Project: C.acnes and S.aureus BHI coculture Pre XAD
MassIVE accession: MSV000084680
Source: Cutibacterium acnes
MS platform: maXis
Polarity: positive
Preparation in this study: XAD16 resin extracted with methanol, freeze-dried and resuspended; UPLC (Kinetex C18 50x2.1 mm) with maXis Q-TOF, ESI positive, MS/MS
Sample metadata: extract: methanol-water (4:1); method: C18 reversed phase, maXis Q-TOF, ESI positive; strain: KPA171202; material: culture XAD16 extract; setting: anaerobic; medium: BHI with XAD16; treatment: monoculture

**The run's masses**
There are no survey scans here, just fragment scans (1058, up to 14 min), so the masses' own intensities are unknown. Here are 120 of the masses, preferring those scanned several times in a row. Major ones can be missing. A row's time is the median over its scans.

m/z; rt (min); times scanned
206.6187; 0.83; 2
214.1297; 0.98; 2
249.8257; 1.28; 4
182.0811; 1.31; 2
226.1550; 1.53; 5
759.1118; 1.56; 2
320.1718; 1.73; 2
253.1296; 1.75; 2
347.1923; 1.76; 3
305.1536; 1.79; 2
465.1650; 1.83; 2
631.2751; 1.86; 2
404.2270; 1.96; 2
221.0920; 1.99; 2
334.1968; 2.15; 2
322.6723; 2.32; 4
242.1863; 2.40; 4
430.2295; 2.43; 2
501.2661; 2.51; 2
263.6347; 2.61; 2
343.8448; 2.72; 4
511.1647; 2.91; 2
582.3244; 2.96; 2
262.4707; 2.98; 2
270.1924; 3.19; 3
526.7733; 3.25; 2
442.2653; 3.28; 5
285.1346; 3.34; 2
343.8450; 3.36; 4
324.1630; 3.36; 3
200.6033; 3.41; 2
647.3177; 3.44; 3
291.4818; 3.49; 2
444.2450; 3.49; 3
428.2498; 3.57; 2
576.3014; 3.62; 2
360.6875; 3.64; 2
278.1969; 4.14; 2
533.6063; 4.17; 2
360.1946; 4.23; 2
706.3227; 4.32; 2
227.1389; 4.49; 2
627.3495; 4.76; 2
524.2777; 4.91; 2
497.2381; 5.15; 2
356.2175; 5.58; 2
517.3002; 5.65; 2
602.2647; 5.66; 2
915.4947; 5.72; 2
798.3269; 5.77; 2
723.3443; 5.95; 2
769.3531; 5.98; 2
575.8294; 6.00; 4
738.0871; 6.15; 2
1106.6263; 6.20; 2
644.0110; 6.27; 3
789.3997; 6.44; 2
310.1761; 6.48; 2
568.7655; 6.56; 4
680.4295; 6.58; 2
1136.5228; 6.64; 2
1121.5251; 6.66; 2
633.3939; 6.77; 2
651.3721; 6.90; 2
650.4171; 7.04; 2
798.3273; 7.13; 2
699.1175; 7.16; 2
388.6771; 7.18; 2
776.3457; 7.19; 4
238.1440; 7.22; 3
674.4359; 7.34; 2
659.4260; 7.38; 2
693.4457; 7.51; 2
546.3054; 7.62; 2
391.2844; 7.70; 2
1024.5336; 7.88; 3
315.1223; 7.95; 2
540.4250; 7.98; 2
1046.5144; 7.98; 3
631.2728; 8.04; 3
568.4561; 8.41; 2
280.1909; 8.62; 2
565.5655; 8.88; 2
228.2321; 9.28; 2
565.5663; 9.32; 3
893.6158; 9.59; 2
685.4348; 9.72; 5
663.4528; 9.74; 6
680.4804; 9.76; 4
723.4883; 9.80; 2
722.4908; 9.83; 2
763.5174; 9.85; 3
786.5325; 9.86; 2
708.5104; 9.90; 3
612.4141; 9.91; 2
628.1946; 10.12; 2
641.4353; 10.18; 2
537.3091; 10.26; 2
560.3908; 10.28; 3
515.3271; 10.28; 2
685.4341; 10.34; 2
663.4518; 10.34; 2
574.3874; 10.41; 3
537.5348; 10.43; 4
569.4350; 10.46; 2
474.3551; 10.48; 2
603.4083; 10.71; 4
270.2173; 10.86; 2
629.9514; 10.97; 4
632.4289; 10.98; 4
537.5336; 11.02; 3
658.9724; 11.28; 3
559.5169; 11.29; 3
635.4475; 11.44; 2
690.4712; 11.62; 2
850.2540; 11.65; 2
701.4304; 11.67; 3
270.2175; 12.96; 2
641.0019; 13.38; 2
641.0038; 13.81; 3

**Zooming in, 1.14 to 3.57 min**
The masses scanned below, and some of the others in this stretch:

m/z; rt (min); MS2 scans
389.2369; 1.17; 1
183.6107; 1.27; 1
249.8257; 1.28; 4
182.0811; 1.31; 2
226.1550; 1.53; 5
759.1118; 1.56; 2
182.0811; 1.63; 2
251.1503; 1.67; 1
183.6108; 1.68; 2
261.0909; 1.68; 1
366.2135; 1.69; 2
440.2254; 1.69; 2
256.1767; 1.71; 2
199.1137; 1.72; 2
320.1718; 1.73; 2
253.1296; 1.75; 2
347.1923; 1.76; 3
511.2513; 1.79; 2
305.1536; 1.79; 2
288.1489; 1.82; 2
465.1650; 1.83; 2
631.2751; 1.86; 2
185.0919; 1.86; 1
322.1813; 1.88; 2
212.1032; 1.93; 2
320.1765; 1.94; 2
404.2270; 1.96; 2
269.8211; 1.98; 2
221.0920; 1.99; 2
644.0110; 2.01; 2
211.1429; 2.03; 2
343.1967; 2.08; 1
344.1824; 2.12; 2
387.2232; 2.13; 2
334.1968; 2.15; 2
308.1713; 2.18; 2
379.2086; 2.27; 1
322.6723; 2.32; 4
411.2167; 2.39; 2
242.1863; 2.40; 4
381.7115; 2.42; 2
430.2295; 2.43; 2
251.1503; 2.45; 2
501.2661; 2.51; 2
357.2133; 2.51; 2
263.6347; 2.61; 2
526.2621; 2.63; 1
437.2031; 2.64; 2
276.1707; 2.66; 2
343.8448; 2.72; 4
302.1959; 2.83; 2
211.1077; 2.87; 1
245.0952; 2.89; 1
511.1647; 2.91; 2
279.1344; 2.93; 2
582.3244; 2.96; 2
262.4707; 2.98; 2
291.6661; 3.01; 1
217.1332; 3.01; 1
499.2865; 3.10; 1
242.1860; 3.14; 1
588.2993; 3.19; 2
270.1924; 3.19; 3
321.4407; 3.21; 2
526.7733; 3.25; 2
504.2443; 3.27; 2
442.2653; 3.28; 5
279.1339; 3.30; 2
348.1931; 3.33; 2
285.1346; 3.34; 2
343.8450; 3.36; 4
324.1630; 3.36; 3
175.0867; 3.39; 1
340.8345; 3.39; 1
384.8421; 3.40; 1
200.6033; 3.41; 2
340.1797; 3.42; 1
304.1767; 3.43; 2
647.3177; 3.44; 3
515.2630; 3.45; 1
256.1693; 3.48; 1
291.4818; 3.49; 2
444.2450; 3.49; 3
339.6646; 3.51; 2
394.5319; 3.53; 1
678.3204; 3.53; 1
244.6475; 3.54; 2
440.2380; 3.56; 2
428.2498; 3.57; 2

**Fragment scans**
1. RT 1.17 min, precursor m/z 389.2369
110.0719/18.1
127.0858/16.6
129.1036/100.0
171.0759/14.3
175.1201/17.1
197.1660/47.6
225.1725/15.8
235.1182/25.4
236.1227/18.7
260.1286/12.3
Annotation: Best ion formula, uncertain: C17H33N4O6+. This scan alone may not settle the call. Confidence 0.74.
Peaks: 110.0719 C5H8N3+ | 127.0858 C6H11N2O+ | 171.0759 C7H11N2O3+ | 197.1660 C11H21N2O+ | 235.1182 C10H19O6+ | 260.1286 C15H18NO3+

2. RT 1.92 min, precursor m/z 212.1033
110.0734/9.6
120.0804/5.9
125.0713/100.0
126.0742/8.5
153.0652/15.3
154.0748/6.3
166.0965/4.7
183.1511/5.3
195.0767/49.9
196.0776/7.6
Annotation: Ion C9H14N3O3+, likely [M+H]+ of C9H13N3O3; structure open. Confidence 0.90. Class: Carboxylic acids and derivatives.
Peaks: 120.0804 C8H10N+ | 125.0713 C6H9N2O+ | 153.0652 C7H9N2O2+ | 195.0767 C9H11N2O3+
Candidates for C9H13N3O3 [M+H]+, with the chance of each: NC(=O)CC1NC(=O)C2CCCN2C1=O (in silico) 0.06 | 2-amino-3-(4,6-dimethyl-2-oxopyrimidin-1-yl)propanoic acid, Cc1cc(C)n(CC(N)C(=O)O)c(=O)n1 0.04 | none of these 0.90

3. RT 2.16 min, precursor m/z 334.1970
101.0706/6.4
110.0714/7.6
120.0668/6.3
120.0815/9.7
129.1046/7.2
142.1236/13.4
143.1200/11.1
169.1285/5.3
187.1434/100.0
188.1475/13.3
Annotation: Ion C14H28N3O6+, likely [M+H]+ of C14H27N3O6; structure open. Confidence 0.95. Class: Polypeptides.
Peaks: 101.0706 C4H9N2O+ | 110.0714 C5H8N3+ | 120.0815 C8H10N+ | 142.1236 C8H16NO+ | 187.1434 C9H19N2O2+
Candidates for C14H27N3O6 [M+H]+, with the chance of each: Leu-Thr-Thr, CC(C)CC(N)C(=O)NC(C(=O)NC(C(=O)O)C(C)O)C(C)O 0.09 | Ile-Thr-Thr, CCC(C)C(N)C(=O)NC(C(=O)NC(C(=O)O)C(C)O)C(C)O 0.04 | Thr-Ile-Thr, CCC(C)C(NC(=O)C(N)C(C)O)C(=O)NC(C(=O)O)C(C)O 0.04 | none of these 0.83

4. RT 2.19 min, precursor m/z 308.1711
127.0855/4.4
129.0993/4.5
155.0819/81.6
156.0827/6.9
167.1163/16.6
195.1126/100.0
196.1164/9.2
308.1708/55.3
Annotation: Best ion formula, uncertain: C13H26NO7+. This spectrum alone may not be enough to confirm it. Much of the strong signal is not assigned to this ion.

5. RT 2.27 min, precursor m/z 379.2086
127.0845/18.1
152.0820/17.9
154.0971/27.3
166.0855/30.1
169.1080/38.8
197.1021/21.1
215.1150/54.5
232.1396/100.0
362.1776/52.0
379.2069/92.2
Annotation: Likely Arg-Gly-Phe, NC(N)=NCCCC(N)C(=O)NCC(=O)NC(Cc1ccccc1)C(=O)O or a close isomer (C17H26N6O4, [M+H]+). Confidence 0.70.
Peaks: 152.0820 C7H10N3O+ | 154.0971 C7H12N3O+ | 169.1080 C7H13N4O+ | 215.1150 C8H15N4O3+ | 232.1396 C8H18N5O3+ | 379.2069 C17H27N6O4+ precursor

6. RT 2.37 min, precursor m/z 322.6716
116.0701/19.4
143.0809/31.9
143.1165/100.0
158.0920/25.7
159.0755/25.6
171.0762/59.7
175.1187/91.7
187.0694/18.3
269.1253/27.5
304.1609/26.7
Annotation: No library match. No confident formula. Low-mass fragments fit 116.0701 C5H10NO2+.

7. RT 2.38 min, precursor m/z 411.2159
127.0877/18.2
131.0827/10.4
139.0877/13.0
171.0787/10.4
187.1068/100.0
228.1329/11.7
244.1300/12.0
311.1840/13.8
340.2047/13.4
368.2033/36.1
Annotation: Best ion formula, uncertain: C25H31O5+. Much of the strong signal is not assigned to this ion.

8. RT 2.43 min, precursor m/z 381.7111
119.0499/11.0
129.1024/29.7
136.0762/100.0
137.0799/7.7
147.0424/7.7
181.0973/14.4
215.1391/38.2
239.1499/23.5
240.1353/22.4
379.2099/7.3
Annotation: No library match. No confident formula. Low-mass fragments fit 136.0762 C8H10NO+, 129.1024 C6H13N2O+.

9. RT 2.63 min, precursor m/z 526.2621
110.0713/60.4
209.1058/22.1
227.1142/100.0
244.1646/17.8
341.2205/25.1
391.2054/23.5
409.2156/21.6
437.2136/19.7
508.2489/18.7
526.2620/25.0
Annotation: [M+H]+ of C22H35N7O8; a weak lead is CC(C)CC(NC(=O)CNC(=O)C(N)CCC(=O)O)C(=O)NC(Cc1cnc[nH]1)C(=O)NC(C)C(=O)O or something close to it. Confidence 0.52. Class: Polypeptides.
Peaks: 110.0713 C5H8N3+ | 209.1058 C11H15NO3+• | 227.1142 C9H15N4O3+ | 391.2054 C15H29N5O7+• | 437.2136 C19H29N6O6+ | 526.2620 C22H36N7O8+ precursor
Candidates for C22H35N7O8 [M+H]+, with the chance of each: CC(C)CC(NC(=O)CNC(=O)C(N)CCC(=O)O)C(=O)NC(Cc1cnc[nH]1)C(=O)NC(C)C(=O)O 0.24 | CCC(C)C(NC(=O)CNC(=O)C(N)CCC(=O)O)C(=O)NC(Cc1cnc[nH]1)C(=O)NC(C)C(=O)O (in silico) 0.03 | none of these 0.73

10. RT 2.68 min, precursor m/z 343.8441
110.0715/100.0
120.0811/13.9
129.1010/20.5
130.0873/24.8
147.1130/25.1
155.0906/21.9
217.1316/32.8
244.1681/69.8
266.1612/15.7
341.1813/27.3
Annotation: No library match. No confident formula. Low-mass fragments fit 120.0811 C8H10N+.

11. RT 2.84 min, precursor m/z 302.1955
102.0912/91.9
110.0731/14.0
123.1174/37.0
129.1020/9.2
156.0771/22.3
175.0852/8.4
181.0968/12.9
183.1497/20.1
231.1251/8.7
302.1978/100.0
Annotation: Best ion formula, uncertain: C15H28NO5+. Confidence 0.53.
Peaks: 102.0912 C5H12NO+ | 123.1174 C9H15+ | 302.1978 C15H28NO5+ precursor

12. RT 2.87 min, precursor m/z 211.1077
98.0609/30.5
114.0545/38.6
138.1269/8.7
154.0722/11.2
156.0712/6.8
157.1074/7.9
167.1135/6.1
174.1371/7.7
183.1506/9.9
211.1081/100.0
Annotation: Best ion formula, uncertain: C10H15N2O3+.

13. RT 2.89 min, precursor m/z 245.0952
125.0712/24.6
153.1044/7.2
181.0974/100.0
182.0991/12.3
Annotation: [M+H]+ of C10H16N2O3S; a weak lead is Cyclo(L-Pro-OMet), C[S+]([O-])CCC1NC(=O)C2CCCN2C1=O or something close to it. Confidence 0.63. Class: Carboxylic acids and derivatives.
Peaks: 125.0712 C6H9N2O+ | 181.0974 C9H13N2O2+

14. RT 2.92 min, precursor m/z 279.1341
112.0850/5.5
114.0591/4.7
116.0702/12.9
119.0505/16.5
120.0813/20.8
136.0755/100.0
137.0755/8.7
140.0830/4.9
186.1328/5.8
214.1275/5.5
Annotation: Ion C14H19N2O4+, likely [M+H]+ of C14H18N2O4; structure open. Confidence 0.89. Class: Carboxylic acids and derivatives. This scan alone may not settle the call.
Peaks: 116.0702 C5H10NO2+ | 120.0813 C8H10N+ | 136.0755 C8H10NO+

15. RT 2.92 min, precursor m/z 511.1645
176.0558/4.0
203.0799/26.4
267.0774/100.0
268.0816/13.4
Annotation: Comes out with scan 13, and together they fit one molecule, C10H16N2O3S, as [M+H]+ there and [2M+Na]+ here. That would make the ion C20H32N4NaO6S2+.

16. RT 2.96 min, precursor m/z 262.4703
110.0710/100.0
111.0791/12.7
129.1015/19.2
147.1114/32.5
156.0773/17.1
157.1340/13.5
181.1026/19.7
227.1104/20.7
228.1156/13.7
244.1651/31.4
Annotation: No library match. No confident formula.

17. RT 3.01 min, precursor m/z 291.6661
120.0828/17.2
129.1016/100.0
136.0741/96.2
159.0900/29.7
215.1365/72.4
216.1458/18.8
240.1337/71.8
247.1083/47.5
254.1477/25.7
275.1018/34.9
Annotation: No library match. No confident formula.

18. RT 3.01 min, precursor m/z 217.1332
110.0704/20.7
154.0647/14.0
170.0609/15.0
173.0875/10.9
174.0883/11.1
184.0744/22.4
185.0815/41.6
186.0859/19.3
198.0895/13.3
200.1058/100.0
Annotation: Ion formula C13H17N2O+; adduct and structure open. This scan alone may not settle the call. Much of the strong signal is not assigned to this ion.

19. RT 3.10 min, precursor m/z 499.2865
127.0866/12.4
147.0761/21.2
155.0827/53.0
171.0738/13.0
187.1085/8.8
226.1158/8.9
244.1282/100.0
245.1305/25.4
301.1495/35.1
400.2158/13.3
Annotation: Ion C22H39N6O7+, likely [M+H]+ of C22H38N6O7; structure open. Confidence 0.81. Class: Polypeptides.
Peaks: 127.0866 C6H11N2O+ | 147.0761 C5H11N2O3+ | 187.1085 C8H15N2O3+ | 301.1495 C12H21N4O5+
Candidates for C22H38N6O7 [M+H]+, with the chance of each: CC(C)C(N)C(=O)NC(C(=O)NCC(=O)N1CCCC1C(=O)NC(CCC(N)=O)C(=O)O)C(C)C (in silico) 0.17 | none of these 0.83

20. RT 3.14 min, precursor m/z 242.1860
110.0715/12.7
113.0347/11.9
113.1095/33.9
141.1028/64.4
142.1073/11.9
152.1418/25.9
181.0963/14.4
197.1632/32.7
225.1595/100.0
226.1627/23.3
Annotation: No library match. No confident formula. Precursor loses NH3 to 225.1595. Low-mass fragments fit 141.1028 C7H13N2O+, 113.0347 C4H5N2O2+.

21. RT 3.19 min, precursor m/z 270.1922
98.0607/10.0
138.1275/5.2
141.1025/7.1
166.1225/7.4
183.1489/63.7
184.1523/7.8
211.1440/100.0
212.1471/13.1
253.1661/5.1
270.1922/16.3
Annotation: [M+H]+ of C12H23N5O2; a weak lead is cyclo(L-Leu-Arg), CC(C)CC1NC(=O)C(CCCNC(=N)N)NC1=O or something close to it. Confidence 0.51. Class: Carboxylic acids and derivatives.
Peaks: 98.0607 C5H8NO+ | 138.1275 C9H16N+ | 141.1025 C7H13N2O+ | 166.1225 C10H16NO+ | 183.1489 C10H19N2O+ | 211.1440 C11H19N2O2+ | 253.1661 C12H21N4O2+ | 270.1922 C12H24N5O2+ precursor
Candidates for C12H23N5O2 [M+H]+, with the chance of each: cyclo(L-Leu-Arg), CC(C)CC1NC(=O)C(CCCNC(=N)N)NC1=O 0.36 | CCC(C)C1NC(=O)C(CCCNC(=N)N)NC1=O (in silico) 0.08 | none of these 0.56

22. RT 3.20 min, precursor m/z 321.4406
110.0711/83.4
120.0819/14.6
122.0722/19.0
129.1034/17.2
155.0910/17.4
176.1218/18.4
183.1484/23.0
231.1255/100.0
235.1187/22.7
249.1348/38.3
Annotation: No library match. No confident formula. Low-mass fragments fit 110.0711 C5H8N3+.

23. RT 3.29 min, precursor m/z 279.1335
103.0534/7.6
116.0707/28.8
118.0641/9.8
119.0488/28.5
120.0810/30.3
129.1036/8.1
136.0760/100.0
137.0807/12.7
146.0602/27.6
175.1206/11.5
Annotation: [M+H]+ of C14H18N2O4; a weak lead is tyrosyl-proline, NC(Cc1ccc(O)cc1)C(=O)N1CCCC1C(=O)O or something close to it. Confidence 0.67. Class: Carboxylic acids and derivatives.
Peaks: 103.0534 C8H7+ | 116.0707 C5H10NO2+ | 119.0488 C8H7O+ | 120.0810 C8H10N+ | 136.0760 C8H10NO+ | 146.0602 C9H8NO+
Candidates for C14H18N2O4 [M+H]+, with the chance of each: tyrosyl-proline, NC(Cc1ccc(O)cc1)C(=O)N1CCCC1C(=O)O 0.49 | none of these 0.51

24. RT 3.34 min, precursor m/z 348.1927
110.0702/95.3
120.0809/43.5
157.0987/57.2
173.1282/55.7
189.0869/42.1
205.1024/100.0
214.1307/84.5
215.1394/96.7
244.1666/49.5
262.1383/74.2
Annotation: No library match. No confident formula. Low-mass fragments fit 120.0809 C8H10N+.

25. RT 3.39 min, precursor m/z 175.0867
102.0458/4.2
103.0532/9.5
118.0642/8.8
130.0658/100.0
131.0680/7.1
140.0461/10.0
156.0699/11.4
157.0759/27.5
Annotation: Ion C10H11N2O+, likely [M+H]+ of C10H10N2O; structure open. This scan alone may not settle the call. Confidence 0.92.
Peaks: 130.0658 C9H8N+ | 157.0759 C10H9N2+
Candidates for C10H10N2O [M+H]+, with the chance of each: 2-amino-1-(1H-indol-3-yl)ethanone, NCC(=O)c1c[nH]c2ccccc12 0.31 | none of these 0.69

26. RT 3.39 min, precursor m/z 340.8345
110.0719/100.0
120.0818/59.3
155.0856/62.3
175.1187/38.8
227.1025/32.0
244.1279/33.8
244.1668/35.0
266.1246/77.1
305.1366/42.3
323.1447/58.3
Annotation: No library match. No confident formula.

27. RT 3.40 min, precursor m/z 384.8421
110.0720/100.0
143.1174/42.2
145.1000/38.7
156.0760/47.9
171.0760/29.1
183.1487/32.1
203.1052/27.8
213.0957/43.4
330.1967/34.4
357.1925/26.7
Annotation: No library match. No confident formula. Low-mass fragments fit 171.0760 C7H11N2O3+, 156.0760 C6H10N3O2+.

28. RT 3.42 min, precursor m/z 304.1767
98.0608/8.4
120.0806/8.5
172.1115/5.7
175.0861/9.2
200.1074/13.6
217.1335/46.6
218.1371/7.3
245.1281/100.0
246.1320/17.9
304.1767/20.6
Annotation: Likely N=C(N)NCCCC1NC(=O)C(Cc2ccccc2)NC1=O or a close isomer (C15H21N5O2, [M+H]+). Confidence 0.75. Class: Carboxylic acids and derivatives.
Peaks: 98.0608 C5H8NO+ | 120.0806 C8H10N+ | 172.1115 C12H14N+ | 175.0861 C10H11N2O+ | 200.1074 C13H14NO+ | 217.1335 C13H17N2O+ | 245.1281 C14H17N2O2+ | 304.1767 C15H22N5O2+ precursor

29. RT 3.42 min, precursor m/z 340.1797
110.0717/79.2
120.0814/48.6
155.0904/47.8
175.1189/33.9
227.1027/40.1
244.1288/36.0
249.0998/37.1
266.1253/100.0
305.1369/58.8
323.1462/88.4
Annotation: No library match. No confident formula. Low-mass fragments fit 120.0814 C8H10N+.

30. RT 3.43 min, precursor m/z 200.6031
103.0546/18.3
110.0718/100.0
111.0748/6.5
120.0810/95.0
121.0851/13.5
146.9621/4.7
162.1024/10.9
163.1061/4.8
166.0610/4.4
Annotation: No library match. No confident formula.

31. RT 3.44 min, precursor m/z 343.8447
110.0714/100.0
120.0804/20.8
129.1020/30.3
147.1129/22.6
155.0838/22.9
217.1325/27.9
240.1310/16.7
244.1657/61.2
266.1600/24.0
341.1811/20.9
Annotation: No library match. No confident formula. Low-mass fragments fit 120.0804 C8H10N+, 110.0714 C5H8N3+.

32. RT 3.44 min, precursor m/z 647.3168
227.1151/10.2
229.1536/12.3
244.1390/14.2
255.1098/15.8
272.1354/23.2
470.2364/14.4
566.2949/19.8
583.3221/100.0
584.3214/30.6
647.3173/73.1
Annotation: Best ion formula, uncertain: C26H47N8O9S+.

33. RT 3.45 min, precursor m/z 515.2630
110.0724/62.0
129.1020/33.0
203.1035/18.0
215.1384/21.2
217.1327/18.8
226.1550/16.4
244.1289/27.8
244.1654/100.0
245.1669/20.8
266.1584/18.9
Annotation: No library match. No confident formula.

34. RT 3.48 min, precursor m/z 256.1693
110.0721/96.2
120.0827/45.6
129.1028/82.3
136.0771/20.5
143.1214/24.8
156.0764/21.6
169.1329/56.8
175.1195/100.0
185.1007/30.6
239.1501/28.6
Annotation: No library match. No confident formula.

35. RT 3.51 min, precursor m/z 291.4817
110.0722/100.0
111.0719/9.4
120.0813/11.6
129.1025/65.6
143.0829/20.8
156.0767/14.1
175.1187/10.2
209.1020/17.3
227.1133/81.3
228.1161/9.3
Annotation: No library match. No confident formula.

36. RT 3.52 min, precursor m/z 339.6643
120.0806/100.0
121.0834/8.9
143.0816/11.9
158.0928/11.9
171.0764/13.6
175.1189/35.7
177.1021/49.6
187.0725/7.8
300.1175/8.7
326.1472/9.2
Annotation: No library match. No confident formula. Low-mass fragments fit 120.0806 C8H10N+.

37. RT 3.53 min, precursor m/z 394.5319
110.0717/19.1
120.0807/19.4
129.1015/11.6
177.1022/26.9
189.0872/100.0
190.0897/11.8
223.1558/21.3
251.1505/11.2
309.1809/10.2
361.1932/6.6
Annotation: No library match. No confident formula. Low-mass fragments fit 120.0807 C8H10N+.

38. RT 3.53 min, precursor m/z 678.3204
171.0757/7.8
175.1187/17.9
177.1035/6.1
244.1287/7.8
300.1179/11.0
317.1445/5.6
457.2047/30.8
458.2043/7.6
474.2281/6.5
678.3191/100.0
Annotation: Best ion formula, uncertain: C29H44N9O10+. This scan alone may not settle the call. Confidence 0.75.
Peaks: 171.0757 C7H11N2O3+ | 175.1187 C6H15N4O2+ | 244.1287 C10H18N3O4+ | 457.2047 C18H29N6O8+ | 474.2281 C13H32N9O10+ | 678.3191 C29H44N9O10+ precursor

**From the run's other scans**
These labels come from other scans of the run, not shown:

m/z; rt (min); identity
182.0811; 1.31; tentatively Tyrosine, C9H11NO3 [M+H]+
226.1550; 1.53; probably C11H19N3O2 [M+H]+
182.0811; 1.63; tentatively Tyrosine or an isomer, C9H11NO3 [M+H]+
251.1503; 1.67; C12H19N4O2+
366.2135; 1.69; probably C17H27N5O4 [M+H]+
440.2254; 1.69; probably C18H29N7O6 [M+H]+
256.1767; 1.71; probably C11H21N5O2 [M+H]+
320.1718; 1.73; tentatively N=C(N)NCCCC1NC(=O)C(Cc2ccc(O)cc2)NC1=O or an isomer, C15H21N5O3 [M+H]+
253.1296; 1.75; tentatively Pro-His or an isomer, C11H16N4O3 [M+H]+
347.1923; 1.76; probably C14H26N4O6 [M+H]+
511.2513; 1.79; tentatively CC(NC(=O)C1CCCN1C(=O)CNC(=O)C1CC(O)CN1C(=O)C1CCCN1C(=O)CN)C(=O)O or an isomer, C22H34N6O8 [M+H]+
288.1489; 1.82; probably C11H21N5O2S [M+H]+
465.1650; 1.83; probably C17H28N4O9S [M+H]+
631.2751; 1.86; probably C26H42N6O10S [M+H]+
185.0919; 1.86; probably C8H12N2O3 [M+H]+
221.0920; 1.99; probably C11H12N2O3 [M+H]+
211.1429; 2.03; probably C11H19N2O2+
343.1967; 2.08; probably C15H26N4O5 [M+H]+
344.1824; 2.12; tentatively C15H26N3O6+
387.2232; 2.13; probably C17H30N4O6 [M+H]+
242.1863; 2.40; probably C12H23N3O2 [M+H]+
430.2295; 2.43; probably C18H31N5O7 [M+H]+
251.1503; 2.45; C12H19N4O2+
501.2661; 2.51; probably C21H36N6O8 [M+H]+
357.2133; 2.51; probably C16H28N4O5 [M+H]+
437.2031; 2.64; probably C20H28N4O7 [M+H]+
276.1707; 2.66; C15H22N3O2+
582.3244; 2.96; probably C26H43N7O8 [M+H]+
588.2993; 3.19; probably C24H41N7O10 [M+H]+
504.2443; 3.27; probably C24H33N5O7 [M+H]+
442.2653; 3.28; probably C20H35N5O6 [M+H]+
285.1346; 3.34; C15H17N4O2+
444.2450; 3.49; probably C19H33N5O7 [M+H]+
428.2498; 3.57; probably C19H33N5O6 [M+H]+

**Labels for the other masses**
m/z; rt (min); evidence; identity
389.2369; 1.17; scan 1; tentatively C17H33N4O6+
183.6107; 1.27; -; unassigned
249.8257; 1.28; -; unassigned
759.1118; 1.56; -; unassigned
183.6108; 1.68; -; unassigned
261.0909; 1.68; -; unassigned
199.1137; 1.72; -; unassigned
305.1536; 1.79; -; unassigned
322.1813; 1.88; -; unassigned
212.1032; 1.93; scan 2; probably C9H13N3O3 [M+H]+
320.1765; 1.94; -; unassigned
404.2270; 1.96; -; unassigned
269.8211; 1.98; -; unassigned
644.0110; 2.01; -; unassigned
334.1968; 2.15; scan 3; probably C14H27N3O6 [M+H]+
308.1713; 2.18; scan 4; tentatively C13H26NO7+ (the spectrum may be mixed)
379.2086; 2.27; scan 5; likely Arg-Gly-Phe or an isomer, C17H26N6O4 [M+H]+
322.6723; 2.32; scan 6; unassigned
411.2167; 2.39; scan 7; tentatively C25H31O5+ (the spectrum may be mixed)
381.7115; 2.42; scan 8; unassigned
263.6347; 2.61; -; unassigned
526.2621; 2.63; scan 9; tentatively CC(C)CC(NC(=O)CNC(=O)C(N)CCC(=O)O)C(=O)NC(Cc1cnc[nH]1)C(=O)NC(C)C(=O)O or an isomer, C22H35N7O8 [M+H]+
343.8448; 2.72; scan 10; unassigned
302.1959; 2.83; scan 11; tentatively C15H28NO5+
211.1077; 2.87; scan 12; tentatively C10H15N2O3+
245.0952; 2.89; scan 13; tentatively Cyclo(L-Pro-OMet) or an isomer, C10H16N2O3S [M+H]+
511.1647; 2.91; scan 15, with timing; probably [2M+Na]+ of the molecule that gives 245.0952 (tentatively Cyclo(L-Pro-OMet) or an isomer)
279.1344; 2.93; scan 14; probably C14H18N2O4 [M+H]+
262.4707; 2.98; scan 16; unassigned
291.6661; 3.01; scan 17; unassigned
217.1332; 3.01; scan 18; probably C13H17N2O+ (the spectrum may be mixed)
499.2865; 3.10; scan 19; probably C22H38N6O7 [M+H]+
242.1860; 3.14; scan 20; unassigned
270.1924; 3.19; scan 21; tentatively cyclo(L-Leu-Arg) or an isomer, C12H23N5O2 [M+H]+
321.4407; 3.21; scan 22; unassigned
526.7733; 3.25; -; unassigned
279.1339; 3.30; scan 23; tentatively tyrosyl-proline or an isomer, C14H18N2O4 [M+H]+
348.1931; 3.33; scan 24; unassigned
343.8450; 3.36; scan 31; unassigned
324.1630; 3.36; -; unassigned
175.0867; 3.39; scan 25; probably C10H10N2O [M+H]+
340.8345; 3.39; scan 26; unassigned
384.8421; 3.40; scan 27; unassigned
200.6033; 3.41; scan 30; unassigned
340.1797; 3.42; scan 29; unassigned
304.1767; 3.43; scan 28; likely N=C(N)NCCCC1NC(=O)C(Cc2ccccc2)NC1=O or an isomer, C15H21N5O2 [M+H]+
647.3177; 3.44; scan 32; tentatively C26H47N8O9S+
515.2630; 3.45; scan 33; unassigned
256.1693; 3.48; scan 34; unassigned
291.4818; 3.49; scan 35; unassigned
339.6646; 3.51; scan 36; unassigned
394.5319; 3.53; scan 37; unassigned
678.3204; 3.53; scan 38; tentatively C29H44N9O10+
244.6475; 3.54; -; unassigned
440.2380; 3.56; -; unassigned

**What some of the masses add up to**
- At 2.89 min, 2 masses probably come from one molecule, tentatively Cyclo(L-Pro-OMet) or an isomer (C10H16N2O3S): 245.0952 [M+H]+ and 511.1647 [2M+Na]+.